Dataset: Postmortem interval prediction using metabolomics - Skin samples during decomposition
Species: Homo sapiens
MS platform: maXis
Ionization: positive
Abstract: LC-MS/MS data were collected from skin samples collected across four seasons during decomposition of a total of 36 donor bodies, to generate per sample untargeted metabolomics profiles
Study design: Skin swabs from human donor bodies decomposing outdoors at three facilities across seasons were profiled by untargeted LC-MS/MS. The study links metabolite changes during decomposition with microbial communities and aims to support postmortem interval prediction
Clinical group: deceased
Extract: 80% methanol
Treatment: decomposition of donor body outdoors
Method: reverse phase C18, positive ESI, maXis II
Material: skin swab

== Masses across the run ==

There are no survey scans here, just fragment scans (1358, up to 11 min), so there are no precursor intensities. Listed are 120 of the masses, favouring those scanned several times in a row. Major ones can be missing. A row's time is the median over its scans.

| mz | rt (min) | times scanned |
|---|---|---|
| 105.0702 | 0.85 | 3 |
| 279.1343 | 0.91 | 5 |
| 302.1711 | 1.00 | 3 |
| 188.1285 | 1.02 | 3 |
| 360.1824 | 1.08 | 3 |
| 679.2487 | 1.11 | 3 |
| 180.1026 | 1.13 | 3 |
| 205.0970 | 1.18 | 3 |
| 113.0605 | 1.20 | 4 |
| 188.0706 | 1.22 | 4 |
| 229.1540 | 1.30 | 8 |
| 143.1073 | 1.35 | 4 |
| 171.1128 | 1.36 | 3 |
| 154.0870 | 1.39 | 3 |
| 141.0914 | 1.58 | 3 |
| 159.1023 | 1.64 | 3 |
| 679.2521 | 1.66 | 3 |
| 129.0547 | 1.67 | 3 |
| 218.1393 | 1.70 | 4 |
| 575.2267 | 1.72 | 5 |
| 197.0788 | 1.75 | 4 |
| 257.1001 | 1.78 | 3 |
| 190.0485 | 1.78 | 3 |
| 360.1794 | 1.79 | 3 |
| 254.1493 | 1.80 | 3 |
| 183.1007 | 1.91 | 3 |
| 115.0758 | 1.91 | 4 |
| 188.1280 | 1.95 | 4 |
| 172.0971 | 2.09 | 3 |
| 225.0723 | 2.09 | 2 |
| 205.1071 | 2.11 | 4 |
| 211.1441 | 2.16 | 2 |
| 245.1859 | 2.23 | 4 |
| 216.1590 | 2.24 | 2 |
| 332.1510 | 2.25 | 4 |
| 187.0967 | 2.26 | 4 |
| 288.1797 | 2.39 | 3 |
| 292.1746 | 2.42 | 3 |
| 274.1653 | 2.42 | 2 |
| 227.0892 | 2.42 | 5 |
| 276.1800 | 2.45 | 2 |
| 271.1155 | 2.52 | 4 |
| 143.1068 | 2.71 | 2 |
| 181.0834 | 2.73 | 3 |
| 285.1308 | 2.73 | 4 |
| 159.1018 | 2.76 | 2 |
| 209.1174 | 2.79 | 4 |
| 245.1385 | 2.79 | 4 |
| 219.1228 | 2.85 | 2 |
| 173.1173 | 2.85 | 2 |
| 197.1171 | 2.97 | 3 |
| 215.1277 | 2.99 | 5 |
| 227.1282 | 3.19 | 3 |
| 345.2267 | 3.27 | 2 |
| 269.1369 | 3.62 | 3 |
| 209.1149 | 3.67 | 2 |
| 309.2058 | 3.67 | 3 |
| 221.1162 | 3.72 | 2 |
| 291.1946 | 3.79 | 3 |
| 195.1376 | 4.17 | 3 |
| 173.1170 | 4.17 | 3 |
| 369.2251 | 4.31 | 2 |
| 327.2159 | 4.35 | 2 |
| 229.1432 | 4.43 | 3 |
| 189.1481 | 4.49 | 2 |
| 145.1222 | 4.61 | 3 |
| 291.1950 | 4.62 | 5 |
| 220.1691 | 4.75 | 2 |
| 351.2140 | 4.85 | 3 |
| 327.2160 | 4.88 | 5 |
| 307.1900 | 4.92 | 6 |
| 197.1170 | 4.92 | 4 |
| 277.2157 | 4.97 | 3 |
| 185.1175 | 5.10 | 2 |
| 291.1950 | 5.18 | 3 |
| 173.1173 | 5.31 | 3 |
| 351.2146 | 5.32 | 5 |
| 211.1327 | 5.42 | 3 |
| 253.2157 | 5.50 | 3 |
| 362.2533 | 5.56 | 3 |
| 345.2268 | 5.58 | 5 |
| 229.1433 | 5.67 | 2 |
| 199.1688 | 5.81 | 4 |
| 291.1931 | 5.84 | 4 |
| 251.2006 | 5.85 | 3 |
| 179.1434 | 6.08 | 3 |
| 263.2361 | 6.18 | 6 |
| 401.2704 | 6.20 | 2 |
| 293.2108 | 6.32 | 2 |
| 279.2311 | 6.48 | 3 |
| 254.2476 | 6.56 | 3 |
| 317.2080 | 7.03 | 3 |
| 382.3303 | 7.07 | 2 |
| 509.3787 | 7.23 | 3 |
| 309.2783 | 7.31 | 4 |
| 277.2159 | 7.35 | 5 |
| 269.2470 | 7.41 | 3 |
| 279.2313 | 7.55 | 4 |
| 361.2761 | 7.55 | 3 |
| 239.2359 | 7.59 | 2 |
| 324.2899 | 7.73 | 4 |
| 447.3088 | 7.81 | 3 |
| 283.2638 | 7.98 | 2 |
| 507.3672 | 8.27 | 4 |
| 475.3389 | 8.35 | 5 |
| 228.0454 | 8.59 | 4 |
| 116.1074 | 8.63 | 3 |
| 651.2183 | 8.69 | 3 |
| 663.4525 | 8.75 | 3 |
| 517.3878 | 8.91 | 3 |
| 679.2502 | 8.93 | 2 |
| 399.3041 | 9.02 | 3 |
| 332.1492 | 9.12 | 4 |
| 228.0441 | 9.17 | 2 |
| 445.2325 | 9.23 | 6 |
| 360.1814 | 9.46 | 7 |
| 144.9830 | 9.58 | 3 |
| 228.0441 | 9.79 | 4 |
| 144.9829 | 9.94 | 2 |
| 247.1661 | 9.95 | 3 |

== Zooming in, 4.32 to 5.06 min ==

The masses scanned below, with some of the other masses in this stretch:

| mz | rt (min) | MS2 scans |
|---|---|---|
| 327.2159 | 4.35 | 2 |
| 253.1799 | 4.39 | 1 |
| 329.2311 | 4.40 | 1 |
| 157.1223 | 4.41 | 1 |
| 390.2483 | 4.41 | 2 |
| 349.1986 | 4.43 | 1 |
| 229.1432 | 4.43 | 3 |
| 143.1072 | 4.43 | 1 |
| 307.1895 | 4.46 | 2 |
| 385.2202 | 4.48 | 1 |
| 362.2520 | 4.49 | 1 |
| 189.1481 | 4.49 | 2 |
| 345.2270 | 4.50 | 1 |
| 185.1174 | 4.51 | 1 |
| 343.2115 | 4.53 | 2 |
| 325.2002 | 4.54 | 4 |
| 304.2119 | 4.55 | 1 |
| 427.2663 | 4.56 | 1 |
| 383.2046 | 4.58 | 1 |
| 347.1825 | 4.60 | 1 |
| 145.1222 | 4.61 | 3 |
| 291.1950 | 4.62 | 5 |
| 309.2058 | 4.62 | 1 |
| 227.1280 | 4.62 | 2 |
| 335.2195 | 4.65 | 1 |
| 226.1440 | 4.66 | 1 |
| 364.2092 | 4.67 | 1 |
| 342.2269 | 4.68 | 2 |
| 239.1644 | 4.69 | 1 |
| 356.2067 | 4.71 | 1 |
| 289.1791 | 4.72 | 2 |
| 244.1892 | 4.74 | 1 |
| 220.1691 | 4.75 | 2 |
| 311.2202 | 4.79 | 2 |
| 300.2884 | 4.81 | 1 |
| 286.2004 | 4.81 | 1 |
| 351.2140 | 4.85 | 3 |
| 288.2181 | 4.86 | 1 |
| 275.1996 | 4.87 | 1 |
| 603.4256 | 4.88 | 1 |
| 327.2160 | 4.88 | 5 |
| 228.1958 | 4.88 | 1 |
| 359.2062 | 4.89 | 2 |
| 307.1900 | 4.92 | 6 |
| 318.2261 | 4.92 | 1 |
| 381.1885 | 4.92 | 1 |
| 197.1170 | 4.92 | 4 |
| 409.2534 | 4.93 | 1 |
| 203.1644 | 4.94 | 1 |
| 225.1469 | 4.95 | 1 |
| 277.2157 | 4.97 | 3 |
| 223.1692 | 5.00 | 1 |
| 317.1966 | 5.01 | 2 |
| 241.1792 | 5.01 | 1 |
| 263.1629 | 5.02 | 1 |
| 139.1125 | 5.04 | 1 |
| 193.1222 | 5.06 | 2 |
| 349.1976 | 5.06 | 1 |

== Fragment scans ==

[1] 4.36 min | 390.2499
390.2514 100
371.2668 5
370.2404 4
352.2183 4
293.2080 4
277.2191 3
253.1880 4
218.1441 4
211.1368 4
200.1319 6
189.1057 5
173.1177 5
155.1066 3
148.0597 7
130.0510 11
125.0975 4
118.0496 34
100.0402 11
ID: By mass alone: 118.0496 C4H8NO3+, 100.0402 C4H6NO2+.

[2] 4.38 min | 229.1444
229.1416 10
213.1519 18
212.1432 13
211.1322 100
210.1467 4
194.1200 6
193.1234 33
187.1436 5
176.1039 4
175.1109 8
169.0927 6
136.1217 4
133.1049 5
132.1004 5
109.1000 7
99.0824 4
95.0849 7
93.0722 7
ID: Ion C12H21O4+, likely [M+H]+ of C12H20O4; structure open.
Peaks:
95.0849 = C7H11+ loss of C5H10O4
109.1000 = C8H13+ loss of C4H8O4
175.1109 = C12H15O+ loss of 3 H2O
193.1234 = C12H17O2+ loss of 2 H2O
211.1322 = C12H19O3+ loss of H2O
229.1416 = precursor

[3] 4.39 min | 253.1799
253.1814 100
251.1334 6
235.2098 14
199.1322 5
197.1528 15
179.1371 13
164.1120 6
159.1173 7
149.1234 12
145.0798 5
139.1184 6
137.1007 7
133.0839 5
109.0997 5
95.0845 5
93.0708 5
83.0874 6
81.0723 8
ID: Tentative composition C15H25O3+. This spectrum alone may not be enough to confirm it.

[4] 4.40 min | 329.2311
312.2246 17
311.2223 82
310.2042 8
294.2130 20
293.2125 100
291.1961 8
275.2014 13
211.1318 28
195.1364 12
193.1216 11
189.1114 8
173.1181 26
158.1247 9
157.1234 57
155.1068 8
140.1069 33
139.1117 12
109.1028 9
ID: Ion C18H33O5+, likely [M+H]+ of C18H32O5; structure open.
Peaks:
109.1028 = C8H13+
139.1117 = C9H15O+ loss of C9H18O4
155.1068 = C9H15O2+ loss of C9H18O3
157.1234 = C9H17O2+ loss of C9H16O3
173.1181 = C9H17O3+ loss of C9H16O2
189.1114 = C9H17O4+ loss of C9H16O
195.1364 = C12H19O2+ loss of C6H14O3
211.1318 = C12H19O3+ loss of C6H14O2
275.2014 = C18H27O2+ loss of 3 H2O
293.2125 = C18H29O3+ loss of 2 H2O
311.2223 = C18H31O4+ loss of H2O

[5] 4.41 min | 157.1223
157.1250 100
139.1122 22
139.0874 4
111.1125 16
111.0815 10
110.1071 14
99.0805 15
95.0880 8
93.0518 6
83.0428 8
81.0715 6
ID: Losses from the precursor: H2O to 139.1122, C2H6O to 111.0815. By mass alone: 81.0715 C6H9+.

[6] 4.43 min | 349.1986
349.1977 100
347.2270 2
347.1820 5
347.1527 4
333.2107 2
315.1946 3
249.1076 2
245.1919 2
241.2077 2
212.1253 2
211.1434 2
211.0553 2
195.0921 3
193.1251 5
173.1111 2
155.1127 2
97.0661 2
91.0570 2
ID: Tentative composition C18H30NaO5+. Another ion of the same compound would help confirm this.

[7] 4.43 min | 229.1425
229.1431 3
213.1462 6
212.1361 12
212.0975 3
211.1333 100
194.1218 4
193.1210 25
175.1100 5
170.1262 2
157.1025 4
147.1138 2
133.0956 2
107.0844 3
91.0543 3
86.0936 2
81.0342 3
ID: Tentative composition C12H21O4+.
Peaks:
157.1025 = C12H13+
175.1100 = C12H15O+ loss of 3 H2O
193.1210 = C12H17O2+ loss of 2 H2O
211.1333 = C12H19O3+ loss of H2O
229.1431 = precursor

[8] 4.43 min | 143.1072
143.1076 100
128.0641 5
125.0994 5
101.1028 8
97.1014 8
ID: Ion C8H15O2+, likely [M+H]+ of C8H14O2; structure open.

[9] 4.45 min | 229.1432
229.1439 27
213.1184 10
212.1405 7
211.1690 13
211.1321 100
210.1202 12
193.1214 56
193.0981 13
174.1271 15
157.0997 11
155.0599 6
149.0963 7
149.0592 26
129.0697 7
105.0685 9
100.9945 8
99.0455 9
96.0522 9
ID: Ion C12H21O4+, likely [M+H]+ of C12H20O4; structure open.
Peaks:
99.0455 = C5H7O2+ loss of C7H14O2
105.0685 = C8H9+
129.0697 = C10H9+
149.0592 = C9H9O2+
149.0963 = C10H13O+
157.0997 = C12H13+
193.1214 = C12H17O2+ loss of 2 H2O
211.1321 = C12H19O3+ loss of H2O
229.1439 = precursor

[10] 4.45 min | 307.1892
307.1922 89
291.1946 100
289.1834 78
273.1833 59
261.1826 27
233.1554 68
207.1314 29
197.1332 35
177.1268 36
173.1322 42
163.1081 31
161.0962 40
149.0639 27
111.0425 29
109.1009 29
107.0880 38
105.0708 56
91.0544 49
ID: Tentative composition C18H27O4+.

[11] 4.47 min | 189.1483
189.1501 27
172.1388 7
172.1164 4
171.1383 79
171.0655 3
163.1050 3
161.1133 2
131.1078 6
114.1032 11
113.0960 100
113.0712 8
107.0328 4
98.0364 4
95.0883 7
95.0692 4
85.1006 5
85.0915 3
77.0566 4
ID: Ion C10H21O3+, likely [M+H]+ of C10H20O3; structure open.
Possible structures for C10H20O3 [M+H]+ (probability):
2-hydroxypropyl heptanoate, CCCCCCC(=O)OCC(C)O, p=9%
1-(2,2-dimethyl-1,3-dioxolan-4-yl)-3-methylbutan-1-ol, CC(C)CC(O)C1COC(C)(C)O1, p=5%
CC1COC(CCCCCCO)O1 (in silico), p=4%
none of these, p=82%
Peaks:
85.1006 = C6H13+ loss of C4H8O3
113.0960 = C7H13O+ loss of C3H8O2
131.1078 = C7H15O2+ loss of C3H6O
171.1383 = C10H19O2+ loss of H2O
189.1501 = precursor

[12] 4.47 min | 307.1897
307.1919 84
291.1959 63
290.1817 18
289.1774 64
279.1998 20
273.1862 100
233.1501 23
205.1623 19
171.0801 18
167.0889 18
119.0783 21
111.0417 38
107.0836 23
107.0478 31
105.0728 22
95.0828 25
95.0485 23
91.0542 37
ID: Tentative composition C18H27O4+.

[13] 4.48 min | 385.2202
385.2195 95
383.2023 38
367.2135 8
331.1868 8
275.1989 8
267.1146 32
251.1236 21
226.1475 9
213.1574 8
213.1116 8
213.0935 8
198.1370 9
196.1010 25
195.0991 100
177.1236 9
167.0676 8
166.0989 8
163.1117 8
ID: Precursor ion composition C17H25N10O+; no structure assigned.
Peaks:
166.0989 = C8H12N3O+
195.0991 = C7H11N6O+ loss of C10H14N4
198.1370 = C8H16N5O+ loss of C9H9N5
213.1116 = C12H13N4+ loss of C5H12N6O
275.1989 = C14H23N6+ loss of C3H2N4O
367.2135 = C17H23N10+ loss of H2O
385.2195 = precursor

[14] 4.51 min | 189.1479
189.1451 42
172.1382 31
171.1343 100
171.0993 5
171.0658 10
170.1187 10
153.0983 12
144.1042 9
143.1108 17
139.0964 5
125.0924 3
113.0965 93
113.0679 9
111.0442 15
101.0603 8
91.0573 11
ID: Tentative composition C10H21O3+. A better scan would help confirm this.

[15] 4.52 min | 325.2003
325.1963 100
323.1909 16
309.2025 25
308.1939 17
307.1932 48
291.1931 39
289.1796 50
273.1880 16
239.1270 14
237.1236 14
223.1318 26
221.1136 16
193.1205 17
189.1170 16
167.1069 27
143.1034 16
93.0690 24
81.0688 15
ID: Losses from the precursor: H2O to 307.1932, 2 H2O to 289.1796.

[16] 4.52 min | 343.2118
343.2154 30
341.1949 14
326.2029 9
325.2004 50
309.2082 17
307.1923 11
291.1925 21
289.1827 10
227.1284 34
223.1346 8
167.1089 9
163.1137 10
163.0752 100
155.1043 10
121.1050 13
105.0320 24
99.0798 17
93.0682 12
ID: Tentative composition C18H31O6+. A better scan would help confirm this.
Peaks:
93.0682 = C7H9+
99.0798 = C6H11O+
105.0320 = C7H5O+
163.0752 = C10H11O2+
223.1346 = C13H19O3+ loss of C5H12O3
227.1284 = C12H19O4+ loss of C6H12O2
289.1827 = C18H25O3+ loss of 3 H2O
307.1923 = C18H27O4+ loss of 2 H2O
325.2004 = C18H29O5+ loss of H2O
343.2154 = precursor

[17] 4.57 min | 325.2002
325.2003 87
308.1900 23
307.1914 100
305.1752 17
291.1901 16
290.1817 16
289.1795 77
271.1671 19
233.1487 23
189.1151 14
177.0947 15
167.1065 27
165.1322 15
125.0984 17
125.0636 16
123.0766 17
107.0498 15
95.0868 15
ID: The ion is C18H29O5+.
Peaks:
95.0868 = C7H11+
107.0498 = C7H7O+
167.1065 = C10H15O2+ loss of C8H14O3
271.1671 = C18H23O2+ loss of 3 H2O
289.1795 = C18H25O3+ loss of 2 H2O
307.1914 = C18H27O4+ loss of H2O
325.2003 = precursor

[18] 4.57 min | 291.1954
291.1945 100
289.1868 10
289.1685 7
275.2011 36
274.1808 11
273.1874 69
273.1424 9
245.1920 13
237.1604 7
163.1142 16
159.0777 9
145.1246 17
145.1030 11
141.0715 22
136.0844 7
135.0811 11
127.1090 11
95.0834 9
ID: Tentative composition C18H27O3+.

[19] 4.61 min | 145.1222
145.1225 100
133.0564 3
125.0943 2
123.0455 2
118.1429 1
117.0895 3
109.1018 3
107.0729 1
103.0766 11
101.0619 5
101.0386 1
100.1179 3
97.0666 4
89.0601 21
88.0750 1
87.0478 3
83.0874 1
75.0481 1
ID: Ion C8H17O2+, likely [M+H]+ of C8H16O2; structure open.
Possible structures for C8H16O2 [M+H]+ (probability):
octanoate, CCCCCCCC(=O)O, p=39%
Methyl heptanoate, CCCCCCC(=O)OC, p=17%
Hexyl acetate, CCCCCCOC(C)=O, p=11%
none of these, p=33%
Peaks:
97.0666 = C6H9O+
103.0766 = C5H11O2+ loss of C3H6
109.1018 = C8H13+ loss of 2 H2O
117.0895 = C6H13O2+ loss of C2H4
145.1225 = precursor

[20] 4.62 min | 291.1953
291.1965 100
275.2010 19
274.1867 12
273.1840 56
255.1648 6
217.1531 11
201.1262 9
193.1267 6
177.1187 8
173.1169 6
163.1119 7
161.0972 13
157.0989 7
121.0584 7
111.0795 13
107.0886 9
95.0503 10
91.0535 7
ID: The ion is C18H27O3+.
Peaks:
91.0535 = C7H7+
95.0503 = C6H7O+ loss of C12H20O2
111.0795 = C7H11O+ loss of C11H16O2
161.0972 = C11H13O+ loss of C7H14O2
163.1119 = C11H15O+ loss of C7H12O2
173.1169 = C9H17O3+ loss of C9H10
201.1262 = C14H17O+ loss of C4H10O2
273.1840 = C18H25O2+ loss of H2O

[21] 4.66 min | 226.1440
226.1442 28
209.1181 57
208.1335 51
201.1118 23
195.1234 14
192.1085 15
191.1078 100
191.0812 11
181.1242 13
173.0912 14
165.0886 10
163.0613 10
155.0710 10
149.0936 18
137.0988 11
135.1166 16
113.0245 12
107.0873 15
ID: The ion is C12H20NO3+.
Peaks:
107.0873 = C8H11+ loss of C4H9NO3
113.0245 = C5H5O3+ loss of C7H15N
135.1166 = C10H15+ loss of C2H5NO3
155.0710 = C8H11O3+ loss of C4H9N
181.1242 = C11H17O2+ loss of CH3NO
191.1078 = C12H15O2+ loss of H2O + NH3
208.1335 = C12H18NO2+ loss of H2O
209.1181 = C12H17O3+ loss of NH3
226.1442 = precursor

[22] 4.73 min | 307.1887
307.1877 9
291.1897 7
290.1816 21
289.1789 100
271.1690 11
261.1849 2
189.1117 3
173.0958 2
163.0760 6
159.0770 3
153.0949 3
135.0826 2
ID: The ion is C18H27O4+.
Peaks:
163.0760 = C10H11O2+ loss of C8H16O2
271.1690 = C18H23O2+ loss of 2 H2O
289.1789 = C18H25O3+ loss of H2O
307.1877 = precursor

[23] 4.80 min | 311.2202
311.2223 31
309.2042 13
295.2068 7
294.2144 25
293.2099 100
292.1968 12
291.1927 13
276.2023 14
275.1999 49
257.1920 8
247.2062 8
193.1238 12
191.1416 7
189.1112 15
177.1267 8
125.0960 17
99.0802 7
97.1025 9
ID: The ion is C18H31O4+.
Peaks:
97.1025 = C7H13+
99.0802 = C6H11O+
125.0960 = C8H13O+ loss of C10H18O3
177.1267 = C12H17O+ loss of C6H14O3
189.1112 = C9H17O4+ loss of C9H14
191.1416 = C13H19O+ loss of C5H12O3
193.1238 = C12H17O2+ loss of C6H14O2
247.2062 = C17H27O+ loss of CH2O2 + H2O
257.1920 = C18H25O+ loss of 3 H2O
275.1999 = C18H27O2+ loss of 2 H2O
293.2099 = C18H29O3+ loss of H2O
311.2223 = precursor

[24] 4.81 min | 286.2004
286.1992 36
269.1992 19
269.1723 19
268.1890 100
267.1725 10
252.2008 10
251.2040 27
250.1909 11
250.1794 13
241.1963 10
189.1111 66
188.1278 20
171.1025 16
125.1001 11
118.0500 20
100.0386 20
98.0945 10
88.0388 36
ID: The ion is C15H28NO4+.
Peaks:
88.0388 = C3H6NO2+ loss of C12H22O2
100.0386 = C4H6NO2+ loss of C11H22O2
118.0500 = C4H8NO3+ loss of C11H20O
171.1025 = C9H15O3+ loss of C6H13NO
188.1278 = C9H18NO3+ loss of C6H10O
189.1111 = C9H17O4+ loss of C6H11N
250.1794 = C15H24NO2+ loss of 2 H2O
268.1890 = C15H26NO3+ loss of H2O
269.1723 = C15H25O4+ loss of NH3
286.1992 = precursor

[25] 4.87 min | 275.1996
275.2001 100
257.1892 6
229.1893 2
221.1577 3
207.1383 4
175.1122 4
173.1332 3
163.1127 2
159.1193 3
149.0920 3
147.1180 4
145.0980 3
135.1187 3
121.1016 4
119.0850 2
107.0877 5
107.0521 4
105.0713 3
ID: The ion is C18H27O2+.
Peaks:
105.0713 = C8H9+ loss of C10H18O2
119.0850 = C9H11+ loss of C9H16O2
121.1016 = C9H13+ loss of C9H14O2
135.1187 = C10H15+ loss of C8H12O2
147.1180 = C11H15+ loss of C7H12O2
163.1127 = C11H15O+ loss of C7H12O
173.1332 = C13H17+ loss of C5H10O2
175.1122 = C12H15O+ loss of C6H12O
207.1383 = C13H19O2+ loss of C5H8
257.1892 = C18H25O+ loss of H2O
275.2001 = precursor

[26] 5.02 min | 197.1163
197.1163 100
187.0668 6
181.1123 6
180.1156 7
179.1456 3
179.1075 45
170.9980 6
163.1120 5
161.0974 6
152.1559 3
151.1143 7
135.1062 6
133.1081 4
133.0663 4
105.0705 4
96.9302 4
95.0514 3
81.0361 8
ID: Ion C11H17O3+, likely [M+H]+ of C11H16O3; structure open.
Possible structures for C11H16O3 [M+H]+ (probability):
Loliolide, CC1(C)CC(O)CC2(C)OC(=O)C=C12, p=17%
2-(1-hydroxybutylidene)-5-methylcyclohexane-1,3-dione, CCCC(O)=C1C(=O)CC(C)CC1=O, p=9%
4,5-dipropylfuran-2-carboxylic acid, CCCc1cc(C(=O)O)oc1CCC, p=8%
none of these, p=66%
Peaks:
105.0705 = C8H9+ loss of C3H8O3
133.0663 = C9H9O+
161.0974 = C11H13O+ loss of 2 H2O
179.1075 = C11H15O2+ loss of H2O
197.1163 = precursor

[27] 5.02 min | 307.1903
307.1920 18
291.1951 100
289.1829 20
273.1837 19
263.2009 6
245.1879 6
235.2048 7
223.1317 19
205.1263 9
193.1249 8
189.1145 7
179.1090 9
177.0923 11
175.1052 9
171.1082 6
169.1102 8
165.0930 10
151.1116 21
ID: Tentative composition C18H27O4+. A better scan would help confirm this.

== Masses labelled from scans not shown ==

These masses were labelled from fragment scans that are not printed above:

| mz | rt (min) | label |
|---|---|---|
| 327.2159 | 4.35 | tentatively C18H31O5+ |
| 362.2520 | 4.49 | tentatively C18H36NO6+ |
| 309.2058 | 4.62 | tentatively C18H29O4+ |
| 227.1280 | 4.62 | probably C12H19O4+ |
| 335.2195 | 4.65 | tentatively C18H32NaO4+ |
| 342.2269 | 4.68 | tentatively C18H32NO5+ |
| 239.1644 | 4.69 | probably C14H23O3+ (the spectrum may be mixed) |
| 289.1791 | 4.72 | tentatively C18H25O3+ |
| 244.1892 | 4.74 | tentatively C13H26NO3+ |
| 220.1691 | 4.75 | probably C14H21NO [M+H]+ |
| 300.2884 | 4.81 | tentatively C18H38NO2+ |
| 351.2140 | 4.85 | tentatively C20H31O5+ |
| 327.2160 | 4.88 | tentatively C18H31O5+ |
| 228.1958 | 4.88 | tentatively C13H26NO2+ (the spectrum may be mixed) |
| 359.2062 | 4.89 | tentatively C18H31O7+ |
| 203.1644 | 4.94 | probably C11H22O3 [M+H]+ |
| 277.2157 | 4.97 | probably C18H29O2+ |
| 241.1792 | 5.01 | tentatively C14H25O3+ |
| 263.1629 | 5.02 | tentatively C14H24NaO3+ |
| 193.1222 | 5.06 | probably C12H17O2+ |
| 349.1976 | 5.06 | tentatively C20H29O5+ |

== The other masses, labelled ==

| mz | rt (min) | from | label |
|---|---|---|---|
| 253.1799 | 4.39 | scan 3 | tentatively C15H25O3+ |
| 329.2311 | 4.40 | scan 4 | probably C18H32O5 [M+H]+ |
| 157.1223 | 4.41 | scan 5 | unknown |
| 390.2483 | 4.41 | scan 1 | unknown |
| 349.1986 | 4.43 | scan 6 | tentatively C18H30NaO5+ |
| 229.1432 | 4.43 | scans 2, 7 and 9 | probably C12H20O4 [M+H]+ |
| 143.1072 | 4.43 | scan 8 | probably C8H14O2 [M+H]+ |
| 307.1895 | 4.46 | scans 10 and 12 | tentatively C18H27O4+ |
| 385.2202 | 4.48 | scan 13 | C17H25N10O+ |
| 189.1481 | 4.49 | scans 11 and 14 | probably C10H20O3 [M+H]+ |
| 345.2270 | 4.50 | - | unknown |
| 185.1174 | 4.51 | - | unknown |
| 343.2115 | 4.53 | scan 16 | tentatively C18H31O6+ |
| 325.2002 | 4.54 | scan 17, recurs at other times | C18H29O5+ (perhaps background, or a peak's tail) |
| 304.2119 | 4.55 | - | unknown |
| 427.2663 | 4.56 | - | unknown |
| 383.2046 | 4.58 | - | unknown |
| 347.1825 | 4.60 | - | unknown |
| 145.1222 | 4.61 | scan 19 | probably C8H16O2 [M+H]+ |
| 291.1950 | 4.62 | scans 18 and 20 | tentatively C18H27O3+ |
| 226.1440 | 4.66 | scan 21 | C12H20NO3+ |
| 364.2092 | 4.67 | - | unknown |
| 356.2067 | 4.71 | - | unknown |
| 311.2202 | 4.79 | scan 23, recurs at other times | C18H31O4+ (perhaps background, or a peak's tail) |
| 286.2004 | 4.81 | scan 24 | C15H28NO4+ |
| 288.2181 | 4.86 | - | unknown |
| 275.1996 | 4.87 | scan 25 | C18H27O2+ |
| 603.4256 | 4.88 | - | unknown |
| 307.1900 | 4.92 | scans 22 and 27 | C18H27O4+ |
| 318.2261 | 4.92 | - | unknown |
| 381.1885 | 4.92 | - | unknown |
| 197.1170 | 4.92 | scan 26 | probably C11H16O3 [M+H]+ |
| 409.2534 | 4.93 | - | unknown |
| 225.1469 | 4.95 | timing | probably [M+Na]+ of the molecule that gives 203.1644 (C11H22O3) |
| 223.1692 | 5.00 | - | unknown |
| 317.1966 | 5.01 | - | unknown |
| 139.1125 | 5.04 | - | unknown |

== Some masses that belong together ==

- At 4.94 min, 2 masses probably come from one molecule, C11H22O3: 203.1644 [M+H]+ and 225.1469 [M+Na]+.